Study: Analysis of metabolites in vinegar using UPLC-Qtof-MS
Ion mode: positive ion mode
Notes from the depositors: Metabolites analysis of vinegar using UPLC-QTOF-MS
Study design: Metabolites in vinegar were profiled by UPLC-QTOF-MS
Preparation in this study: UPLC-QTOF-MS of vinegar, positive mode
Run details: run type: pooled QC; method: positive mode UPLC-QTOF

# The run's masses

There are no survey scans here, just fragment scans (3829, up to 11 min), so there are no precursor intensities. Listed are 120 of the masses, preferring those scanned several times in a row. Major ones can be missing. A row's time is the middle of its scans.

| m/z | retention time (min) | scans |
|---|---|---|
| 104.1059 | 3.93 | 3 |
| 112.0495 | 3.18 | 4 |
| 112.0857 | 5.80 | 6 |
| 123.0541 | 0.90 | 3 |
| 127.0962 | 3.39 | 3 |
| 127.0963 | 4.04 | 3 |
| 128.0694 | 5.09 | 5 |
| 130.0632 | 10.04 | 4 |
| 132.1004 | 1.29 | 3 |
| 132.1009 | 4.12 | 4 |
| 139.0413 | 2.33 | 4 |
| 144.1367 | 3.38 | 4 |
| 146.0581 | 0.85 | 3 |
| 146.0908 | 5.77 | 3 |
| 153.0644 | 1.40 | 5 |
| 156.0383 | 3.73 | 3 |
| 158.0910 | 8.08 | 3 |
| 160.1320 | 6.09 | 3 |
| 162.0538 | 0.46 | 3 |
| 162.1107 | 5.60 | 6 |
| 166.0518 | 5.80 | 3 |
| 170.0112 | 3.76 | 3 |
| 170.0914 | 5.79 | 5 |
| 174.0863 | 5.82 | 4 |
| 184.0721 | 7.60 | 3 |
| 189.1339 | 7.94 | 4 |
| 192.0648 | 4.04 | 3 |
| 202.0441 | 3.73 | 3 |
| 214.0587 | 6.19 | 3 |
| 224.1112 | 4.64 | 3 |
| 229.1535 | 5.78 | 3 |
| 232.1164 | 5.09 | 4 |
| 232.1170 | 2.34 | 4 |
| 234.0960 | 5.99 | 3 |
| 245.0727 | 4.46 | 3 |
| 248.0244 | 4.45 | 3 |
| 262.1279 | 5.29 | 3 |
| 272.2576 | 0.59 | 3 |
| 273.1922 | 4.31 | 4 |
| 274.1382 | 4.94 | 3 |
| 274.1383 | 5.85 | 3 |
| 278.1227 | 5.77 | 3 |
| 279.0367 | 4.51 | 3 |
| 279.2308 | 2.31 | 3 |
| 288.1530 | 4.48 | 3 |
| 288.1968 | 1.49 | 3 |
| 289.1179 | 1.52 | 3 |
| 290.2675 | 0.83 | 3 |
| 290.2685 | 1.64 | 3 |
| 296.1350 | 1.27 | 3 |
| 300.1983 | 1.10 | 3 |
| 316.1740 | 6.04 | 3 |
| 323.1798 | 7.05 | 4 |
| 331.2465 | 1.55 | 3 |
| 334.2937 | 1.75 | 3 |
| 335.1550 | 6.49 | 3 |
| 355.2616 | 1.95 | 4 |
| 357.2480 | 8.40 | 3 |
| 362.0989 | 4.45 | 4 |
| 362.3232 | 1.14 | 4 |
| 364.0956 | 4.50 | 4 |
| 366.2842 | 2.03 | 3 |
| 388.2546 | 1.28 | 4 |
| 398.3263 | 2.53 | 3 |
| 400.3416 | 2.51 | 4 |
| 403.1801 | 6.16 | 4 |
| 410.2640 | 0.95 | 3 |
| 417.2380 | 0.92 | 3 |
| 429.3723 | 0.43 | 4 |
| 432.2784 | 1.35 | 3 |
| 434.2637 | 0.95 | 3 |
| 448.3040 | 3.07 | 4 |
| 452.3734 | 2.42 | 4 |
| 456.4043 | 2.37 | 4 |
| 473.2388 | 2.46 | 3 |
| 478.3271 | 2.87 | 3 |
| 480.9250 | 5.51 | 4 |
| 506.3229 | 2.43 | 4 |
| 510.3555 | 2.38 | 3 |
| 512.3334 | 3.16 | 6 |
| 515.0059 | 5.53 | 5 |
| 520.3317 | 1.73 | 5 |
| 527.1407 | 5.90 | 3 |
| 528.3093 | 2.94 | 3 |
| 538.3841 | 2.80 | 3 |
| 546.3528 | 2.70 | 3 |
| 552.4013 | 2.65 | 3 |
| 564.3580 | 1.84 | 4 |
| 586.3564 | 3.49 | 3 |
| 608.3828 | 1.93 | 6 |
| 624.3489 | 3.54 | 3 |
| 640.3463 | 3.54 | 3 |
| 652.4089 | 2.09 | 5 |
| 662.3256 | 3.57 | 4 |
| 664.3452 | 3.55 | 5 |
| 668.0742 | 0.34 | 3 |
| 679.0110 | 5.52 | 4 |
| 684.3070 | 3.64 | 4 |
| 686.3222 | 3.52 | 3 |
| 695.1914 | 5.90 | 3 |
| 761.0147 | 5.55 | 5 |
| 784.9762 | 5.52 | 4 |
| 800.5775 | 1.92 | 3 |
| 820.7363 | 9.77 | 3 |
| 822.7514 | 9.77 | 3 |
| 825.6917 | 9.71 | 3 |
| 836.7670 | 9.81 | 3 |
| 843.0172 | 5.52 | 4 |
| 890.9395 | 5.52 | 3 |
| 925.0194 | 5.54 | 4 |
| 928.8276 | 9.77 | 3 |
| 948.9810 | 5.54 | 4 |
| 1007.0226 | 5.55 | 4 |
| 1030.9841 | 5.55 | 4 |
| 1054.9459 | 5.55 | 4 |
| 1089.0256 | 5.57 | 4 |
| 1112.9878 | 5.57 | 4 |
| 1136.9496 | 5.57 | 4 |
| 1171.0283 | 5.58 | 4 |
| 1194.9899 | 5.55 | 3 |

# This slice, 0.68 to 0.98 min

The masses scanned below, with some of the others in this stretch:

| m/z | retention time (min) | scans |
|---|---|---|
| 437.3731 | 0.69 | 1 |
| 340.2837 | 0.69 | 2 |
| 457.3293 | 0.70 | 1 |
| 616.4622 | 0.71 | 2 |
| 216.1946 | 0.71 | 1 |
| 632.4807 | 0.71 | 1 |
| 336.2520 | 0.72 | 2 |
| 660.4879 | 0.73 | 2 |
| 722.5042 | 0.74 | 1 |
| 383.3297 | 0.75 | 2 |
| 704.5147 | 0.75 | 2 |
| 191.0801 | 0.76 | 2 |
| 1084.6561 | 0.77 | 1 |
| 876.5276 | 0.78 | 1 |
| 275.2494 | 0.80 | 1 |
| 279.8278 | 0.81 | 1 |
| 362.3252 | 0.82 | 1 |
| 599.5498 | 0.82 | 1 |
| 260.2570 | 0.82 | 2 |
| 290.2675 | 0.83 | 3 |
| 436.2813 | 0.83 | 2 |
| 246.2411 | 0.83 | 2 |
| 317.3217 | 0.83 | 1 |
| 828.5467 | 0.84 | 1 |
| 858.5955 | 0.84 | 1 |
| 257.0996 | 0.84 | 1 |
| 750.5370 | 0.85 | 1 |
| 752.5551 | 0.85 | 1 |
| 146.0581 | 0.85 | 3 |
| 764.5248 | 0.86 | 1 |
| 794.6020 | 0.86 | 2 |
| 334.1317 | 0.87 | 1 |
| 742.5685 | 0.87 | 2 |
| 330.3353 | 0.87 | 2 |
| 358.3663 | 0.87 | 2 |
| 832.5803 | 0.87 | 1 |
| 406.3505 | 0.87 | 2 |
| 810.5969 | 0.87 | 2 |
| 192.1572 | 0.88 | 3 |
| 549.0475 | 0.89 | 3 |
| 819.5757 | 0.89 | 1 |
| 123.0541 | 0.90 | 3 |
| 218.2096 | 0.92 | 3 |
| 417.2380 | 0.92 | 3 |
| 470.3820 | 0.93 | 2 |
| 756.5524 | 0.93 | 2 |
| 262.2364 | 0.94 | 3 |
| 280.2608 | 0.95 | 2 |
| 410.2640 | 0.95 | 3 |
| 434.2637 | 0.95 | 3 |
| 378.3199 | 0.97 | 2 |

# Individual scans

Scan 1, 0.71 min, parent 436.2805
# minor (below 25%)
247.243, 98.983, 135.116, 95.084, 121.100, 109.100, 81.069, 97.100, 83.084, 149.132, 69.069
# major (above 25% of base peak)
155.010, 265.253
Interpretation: Tentative composition C21H43NO6P+. Confidence 0.89.
Fragment ions: 81.069 C6H9+; 83.084 C6H11+; 95.084 C7H11+; 97.100 C7H13+; 98.983 H4O4P+; 109.100 C8H13+; 121.100 C9H13+; 135.116 C10H15+; 149.132 C11H17+; 247.243 C18H31+; 265.253 C18H33O+ loss of C3H10NO5P

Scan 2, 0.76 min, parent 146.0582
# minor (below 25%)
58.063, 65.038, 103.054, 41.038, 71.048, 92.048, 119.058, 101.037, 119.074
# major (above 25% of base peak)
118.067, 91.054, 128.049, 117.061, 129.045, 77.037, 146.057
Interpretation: Tentative composition C9H8NO+. Confidence 0.79.
Fragment ions: 41.038 C3H5+ loss of C6H3NO; 65.038 C5H5+ loss of C4H3NO; 77.037 C6H5+ loss of C3H3NO; 91.054 C7H7+ loss of C2HNO; 92.048 C6H6N+ loss of C3H2O; 101.037 C8H5+ loss of CH3NO; 103.054 C8H7+ loss of HNCO; 128.049 C9H6N+ loss of H2O

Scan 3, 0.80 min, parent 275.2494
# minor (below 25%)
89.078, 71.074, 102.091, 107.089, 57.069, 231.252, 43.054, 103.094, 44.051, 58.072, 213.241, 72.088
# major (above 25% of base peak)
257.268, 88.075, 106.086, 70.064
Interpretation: Low-mass fragments fit 70.064 C4H8N+, 57.069 C4H9+, 44.051 C2H6N+, 43.054 C3H7+.

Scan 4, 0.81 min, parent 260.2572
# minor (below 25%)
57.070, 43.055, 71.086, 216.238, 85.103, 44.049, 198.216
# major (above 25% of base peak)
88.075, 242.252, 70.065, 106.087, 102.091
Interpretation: Low-mass fragments fit 106.087 C4H12NO2+, 88.075 C4H10NO+, 71.086 C5H11+, 57.070 C4H9+, 43.055 C3H7+.

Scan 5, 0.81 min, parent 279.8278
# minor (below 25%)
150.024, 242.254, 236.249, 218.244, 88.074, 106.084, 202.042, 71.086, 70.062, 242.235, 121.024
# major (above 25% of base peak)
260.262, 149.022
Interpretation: Low-mass fragments fit 71.086 C5H11+.

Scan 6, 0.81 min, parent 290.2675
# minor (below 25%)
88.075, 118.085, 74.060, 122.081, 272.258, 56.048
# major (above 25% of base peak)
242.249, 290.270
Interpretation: C16H36NO3+; most likely C16H35NO3 as [M+H]+. No structure assigned. Confidence 0.80.
Chance of each structure for C16H35NO3 [M+H]+: N,N-bis(2-hydroxyethyl)dodecan-1-amine oxide, CCCCCCCCCCCC[N+]([O-])(CCO)CCO, p=46%; not listed, p=54%
Fragment ions: 56.048 C3H6N+; 74.060 C3H8NO+; 88.075 C4H10NO+; 118.085 C5H12NO2+ loss of C11H24O; 122.081 C4H12NO3+ loss of C12H24; 242.249 C15H32NO+ loss of CH4O2; 272.258 C16H34NO2+ loss of H2O; 290.270 C16H36NO3+ (precursor)

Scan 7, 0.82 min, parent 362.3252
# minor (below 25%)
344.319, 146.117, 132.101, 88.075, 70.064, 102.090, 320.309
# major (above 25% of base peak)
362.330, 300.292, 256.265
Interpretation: Tentatively CCCCCCCCCCCCN(CCOCCO)CCOCCO or a related isomer (C20H43NO4, [M+H]+). Confidence 0.54.
Fragment ions: 88.075 C4H10NO+; 132.101 C6H14NO2+; 146.117 C7H16NO2+; 256.265 C16H34NO+ loss of C4H10O3; 300.292 C18H38NO2+ loss of C2H6O2

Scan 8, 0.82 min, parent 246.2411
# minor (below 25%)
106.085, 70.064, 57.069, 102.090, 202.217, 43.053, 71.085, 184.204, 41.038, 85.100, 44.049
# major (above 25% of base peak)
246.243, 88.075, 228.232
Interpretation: The ion is C14H32NO2+. Confidence 1.00.
Fragment ions: 41.038 C3H5+; 43.053 C3H7+; 57.069 C4H9+ loss of C10H23NO2; 71.085 C5H11+ loss of C9H21NO2; 85.100 C6H13+ loss of C8H19NO2; 184.204 C12H26N+ loss of C2H6O2; 202.217 C12H28NO+ loss of C2H4O; 228.232 C14H30NO+ loss of H2O; 246.243 C14H32NO2+ (precursor)

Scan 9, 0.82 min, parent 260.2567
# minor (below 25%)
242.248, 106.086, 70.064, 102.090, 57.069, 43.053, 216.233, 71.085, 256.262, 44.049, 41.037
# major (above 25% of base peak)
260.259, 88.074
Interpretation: The ion is C15H34NO2+. Confidence 1.00.
Fragment ions: 43.053 C3H7+; 57.069 C4H9+; 71.085 C5H11+ loss of C10H23NO2; 216.233 C13H30NO+ loss of C2H4O; 242.248 C15H32NO+ loss of H2O; 260.259 C15H34NO2+ (precursor)

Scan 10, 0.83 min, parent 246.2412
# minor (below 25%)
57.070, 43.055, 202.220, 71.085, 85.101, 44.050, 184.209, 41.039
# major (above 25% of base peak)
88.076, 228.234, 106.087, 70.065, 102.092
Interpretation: Low-mass fragments fit 106.087 C4H12NO2+, 88.076 C4H10NO+, 85.101 C6H13+, 71.085 C5H11+, 57.070 C4H9+, 43.055 C3H7+.

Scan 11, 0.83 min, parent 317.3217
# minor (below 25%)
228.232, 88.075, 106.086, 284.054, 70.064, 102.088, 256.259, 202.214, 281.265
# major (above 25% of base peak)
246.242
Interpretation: Low-mass fragments fit 106.086 C4H12NO2+, 88.075 C4H10NO+.

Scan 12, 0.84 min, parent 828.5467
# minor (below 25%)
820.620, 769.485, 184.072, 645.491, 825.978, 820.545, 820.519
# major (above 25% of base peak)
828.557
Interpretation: Tentative composition C46H80NNaO8P+.

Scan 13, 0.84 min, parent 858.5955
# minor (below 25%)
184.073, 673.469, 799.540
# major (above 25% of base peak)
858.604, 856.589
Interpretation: Tentative composition C50H85NO8P+.

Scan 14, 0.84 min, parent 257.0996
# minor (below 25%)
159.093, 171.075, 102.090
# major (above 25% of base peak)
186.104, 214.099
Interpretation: Likely Lumiflavin, Cc1cc2nc3c(O)nc(=O)nc-3n(C)c2cc1C (C13H12N4O2, [M+H]+). Confidence 0.82. Likely class: Pteridines and derivatives.
Chance of each structure for C13H12N4O2 [M+H]+: Lumiflavin, Cc1cc2nc3c(O)nc(=O)nc-3n(C)c2cc1C, p=82%; not listed, p=18%
Fragment ions: 186.104 C11H12N3+ loss of C2HNO2; 214.099 C12H12N3O+ loss of HNCO

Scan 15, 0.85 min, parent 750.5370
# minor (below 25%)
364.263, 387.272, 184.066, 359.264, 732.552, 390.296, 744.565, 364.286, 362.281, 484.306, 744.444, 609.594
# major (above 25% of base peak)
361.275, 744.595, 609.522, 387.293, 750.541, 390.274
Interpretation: C43H77NO7P+; most likely C43H76NO7P as [M+H]+. No structure assigned. Confidence 0.92. Likely class: Glycerophospholipids.
Fragment ions: 364.286 C22H38NO3+; 390.296 C24H40NO3+; 609.522 C41H69O3+ loss of C2H8NO4P; 750.541 C43H77NO7P+ (precursor)

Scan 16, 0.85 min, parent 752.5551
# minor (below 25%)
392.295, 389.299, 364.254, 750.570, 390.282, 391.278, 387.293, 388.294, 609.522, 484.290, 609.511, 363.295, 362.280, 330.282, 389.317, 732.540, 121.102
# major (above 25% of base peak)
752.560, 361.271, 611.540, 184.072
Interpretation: Tentative composition C43H79NO7P+. Confidence 0.84. Likely class: Glycerophospholipids.
Fragment ions: 184.072 C5H15NO4P+; 330.282 C22H36NO+; 361.271 C23H37O3+; 611.540 C41H71O3+ loss of C2H8NO4P; 752.560 C43H79NO7P+ (precursor)

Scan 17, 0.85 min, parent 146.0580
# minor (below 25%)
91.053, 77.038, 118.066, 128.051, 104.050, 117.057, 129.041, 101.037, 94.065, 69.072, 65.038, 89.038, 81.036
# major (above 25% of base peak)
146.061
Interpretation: Tentative composition C9H8NO+. Confidence 0.79.
Fragment ions: 77.038 C6H5+ loss of C3H3NO; 91.053 C7H7+ loss of C2HNO; 101.037 C8H5+ loss of CH3NO; 104.050 C7H6N+ loss of C2H2O; 118.066 C8H8N+ loss of CO; 146.061 C9H8NO+ (precursor)

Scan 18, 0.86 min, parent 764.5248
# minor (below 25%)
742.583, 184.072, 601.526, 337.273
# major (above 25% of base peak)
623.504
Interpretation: The ion is C43H75NO8P+. Confidence 0.99.
Fragment ions: 184.072 C5H15NO4P+; 337.273 C21H37O3+; 623.504 C41H67O4+ loss of C2H8NO4P

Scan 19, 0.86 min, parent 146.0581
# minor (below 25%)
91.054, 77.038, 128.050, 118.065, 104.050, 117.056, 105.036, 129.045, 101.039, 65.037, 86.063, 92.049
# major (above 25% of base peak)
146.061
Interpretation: The ion is C9H8NO+. Confidence 1.00. Likely class: Quinolines and derivatives.
Fragment ions: 65.037 C5H5+ loss of C4H3NO; 77.038 C6H5+ loss of C3H3NO; 91.054 C7H7+ loss of C2HNO; 92.049 C6H6N+ loss of C3H2O; 101.039 C8H5+ loss of CH3NO; 104.050 C7H6N+ loss of C2H2O; 118.065 C8H8N+ loss of CO; 128.050 C9H6N+ loss of H2O; 146.061 C9H8NO+ (precursor)

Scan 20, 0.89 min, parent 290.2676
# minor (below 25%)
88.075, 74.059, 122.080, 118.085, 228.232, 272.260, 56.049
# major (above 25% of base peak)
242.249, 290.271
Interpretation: Tentatively N,N-bis(2-hydroxyethyl)dodecan-1-amine oxide, CCCCCCCCCCCC[N+]([O-])(CCO)CCO or a related isomer (C16H35NO3, [M+H]+). Confidence 0.51. Likely class: Organonitrogen compounds.
Chance of each structure for C16H35NO3 [M+H]+: N,N-bis(2-hydroxyethyl)dodecan-1-amine oxide, CCCCCCCCCCCC[N+]([O-])(CCO)CCO, p=30%; not listed, p=70%
Fragment ions: 74.059 C3H8NO+; 88.075 C4H10NO+; 118.085 C5H12NO2+ loss of C11H24O; 122.080 C4H12NO3+ loss of C12H24; 228.232 C14H30NO+ loss of C2H6O2; 242.249 C15H32NO+ loss of CH4O2; 272.260 C16H34NO2+ loss of H2O; 290.271 C16H36NO3+ (precursor)

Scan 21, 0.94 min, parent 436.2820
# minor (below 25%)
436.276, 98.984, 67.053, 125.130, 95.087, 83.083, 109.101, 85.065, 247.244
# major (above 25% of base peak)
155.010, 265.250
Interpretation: Tentative composition C21H43NO6P+. Confidence 0.89.
Fragment ions: 67.053 C5H7+; 85.065 C5H9O+; 95.087 C7H11+; 98.984 H4O4P+; 109.101 C8H13+; 125.130 C9H17+; 155.010 C3H8O5P+; 265.250 C18H33O+ loss of C3H10NO5P; 436.276 C21H43NO6P+ (precursor)

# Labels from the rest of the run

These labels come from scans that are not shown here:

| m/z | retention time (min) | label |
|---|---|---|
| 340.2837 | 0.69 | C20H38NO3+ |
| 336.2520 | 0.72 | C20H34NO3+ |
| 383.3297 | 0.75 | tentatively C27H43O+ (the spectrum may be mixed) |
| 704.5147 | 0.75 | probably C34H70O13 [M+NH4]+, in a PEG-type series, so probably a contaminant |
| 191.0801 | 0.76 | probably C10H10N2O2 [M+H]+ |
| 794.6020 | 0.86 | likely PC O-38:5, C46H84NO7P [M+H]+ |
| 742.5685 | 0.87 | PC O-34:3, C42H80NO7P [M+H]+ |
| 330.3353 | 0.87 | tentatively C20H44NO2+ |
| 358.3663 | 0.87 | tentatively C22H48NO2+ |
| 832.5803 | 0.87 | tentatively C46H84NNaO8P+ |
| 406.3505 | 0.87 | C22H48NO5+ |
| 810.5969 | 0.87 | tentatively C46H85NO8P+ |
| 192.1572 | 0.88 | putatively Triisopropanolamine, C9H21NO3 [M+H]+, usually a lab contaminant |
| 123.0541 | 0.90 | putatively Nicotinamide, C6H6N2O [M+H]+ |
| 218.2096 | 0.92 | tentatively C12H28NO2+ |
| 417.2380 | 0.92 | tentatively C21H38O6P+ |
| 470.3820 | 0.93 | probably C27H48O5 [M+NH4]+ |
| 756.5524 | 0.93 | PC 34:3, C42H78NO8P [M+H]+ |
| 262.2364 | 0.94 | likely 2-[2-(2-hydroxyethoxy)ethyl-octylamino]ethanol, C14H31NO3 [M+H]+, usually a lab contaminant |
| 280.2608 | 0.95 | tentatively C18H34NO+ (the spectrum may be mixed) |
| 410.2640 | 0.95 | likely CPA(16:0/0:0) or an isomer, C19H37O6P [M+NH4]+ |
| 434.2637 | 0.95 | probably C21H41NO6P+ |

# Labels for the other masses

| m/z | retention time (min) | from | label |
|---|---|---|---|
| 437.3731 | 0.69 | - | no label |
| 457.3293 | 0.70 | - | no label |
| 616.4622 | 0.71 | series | likely a PEG-type polymer or detergent, in a series 44.026 Da apart in neutral mass |
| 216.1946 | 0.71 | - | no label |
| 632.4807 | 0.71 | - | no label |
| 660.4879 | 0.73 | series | likely a PEG-type polymer or detergent, in a series 44.026 Da apart in neutral mass |
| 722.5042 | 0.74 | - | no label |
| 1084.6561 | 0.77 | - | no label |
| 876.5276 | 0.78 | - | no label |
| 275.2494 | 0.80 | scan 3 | no label |
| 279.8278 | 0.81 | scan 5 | no label |
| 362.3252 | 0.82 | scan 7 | tentatively CCCCCCCCCCCCN(CCOCCO)CCOCCO or an isomer, C20H43NO4 [M+H]+, usually a lab contaminant |
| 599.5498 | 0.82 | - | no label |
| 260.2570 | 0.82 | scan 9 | C15H34NO2+ |
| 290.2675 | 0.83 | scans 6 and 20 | tentatively N,N-bis(2-hydroxyethyl)dodecan-1-amine oxide or an isomer, C16H35NO3 [M+H]+, usually a lab contaminant |
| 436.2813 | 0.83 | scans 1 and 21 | tentatively C21H43NO6P+ |
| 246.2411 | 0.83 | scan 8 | C14H32NO2+ |
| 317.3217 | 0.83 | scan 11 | no label |
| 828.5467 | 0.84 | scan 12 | tentatively C46H80NNaO8P+ |
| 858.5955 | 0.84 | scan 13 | tentatively C50H85NO8P+ |
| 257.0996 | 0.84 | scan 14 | likely Lumiflavin, C13H12N4O2 [M+H]+ |
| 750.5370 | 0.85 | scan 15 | probably C43H76NO7P [M+H]+ |
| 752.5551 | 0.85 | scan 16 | tentatively C43H79NO7P+ |
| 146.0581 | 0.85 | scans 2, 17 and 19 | tentatively C9H8NO+ |
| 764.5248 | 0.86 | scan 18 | C43H75NO8P+ |
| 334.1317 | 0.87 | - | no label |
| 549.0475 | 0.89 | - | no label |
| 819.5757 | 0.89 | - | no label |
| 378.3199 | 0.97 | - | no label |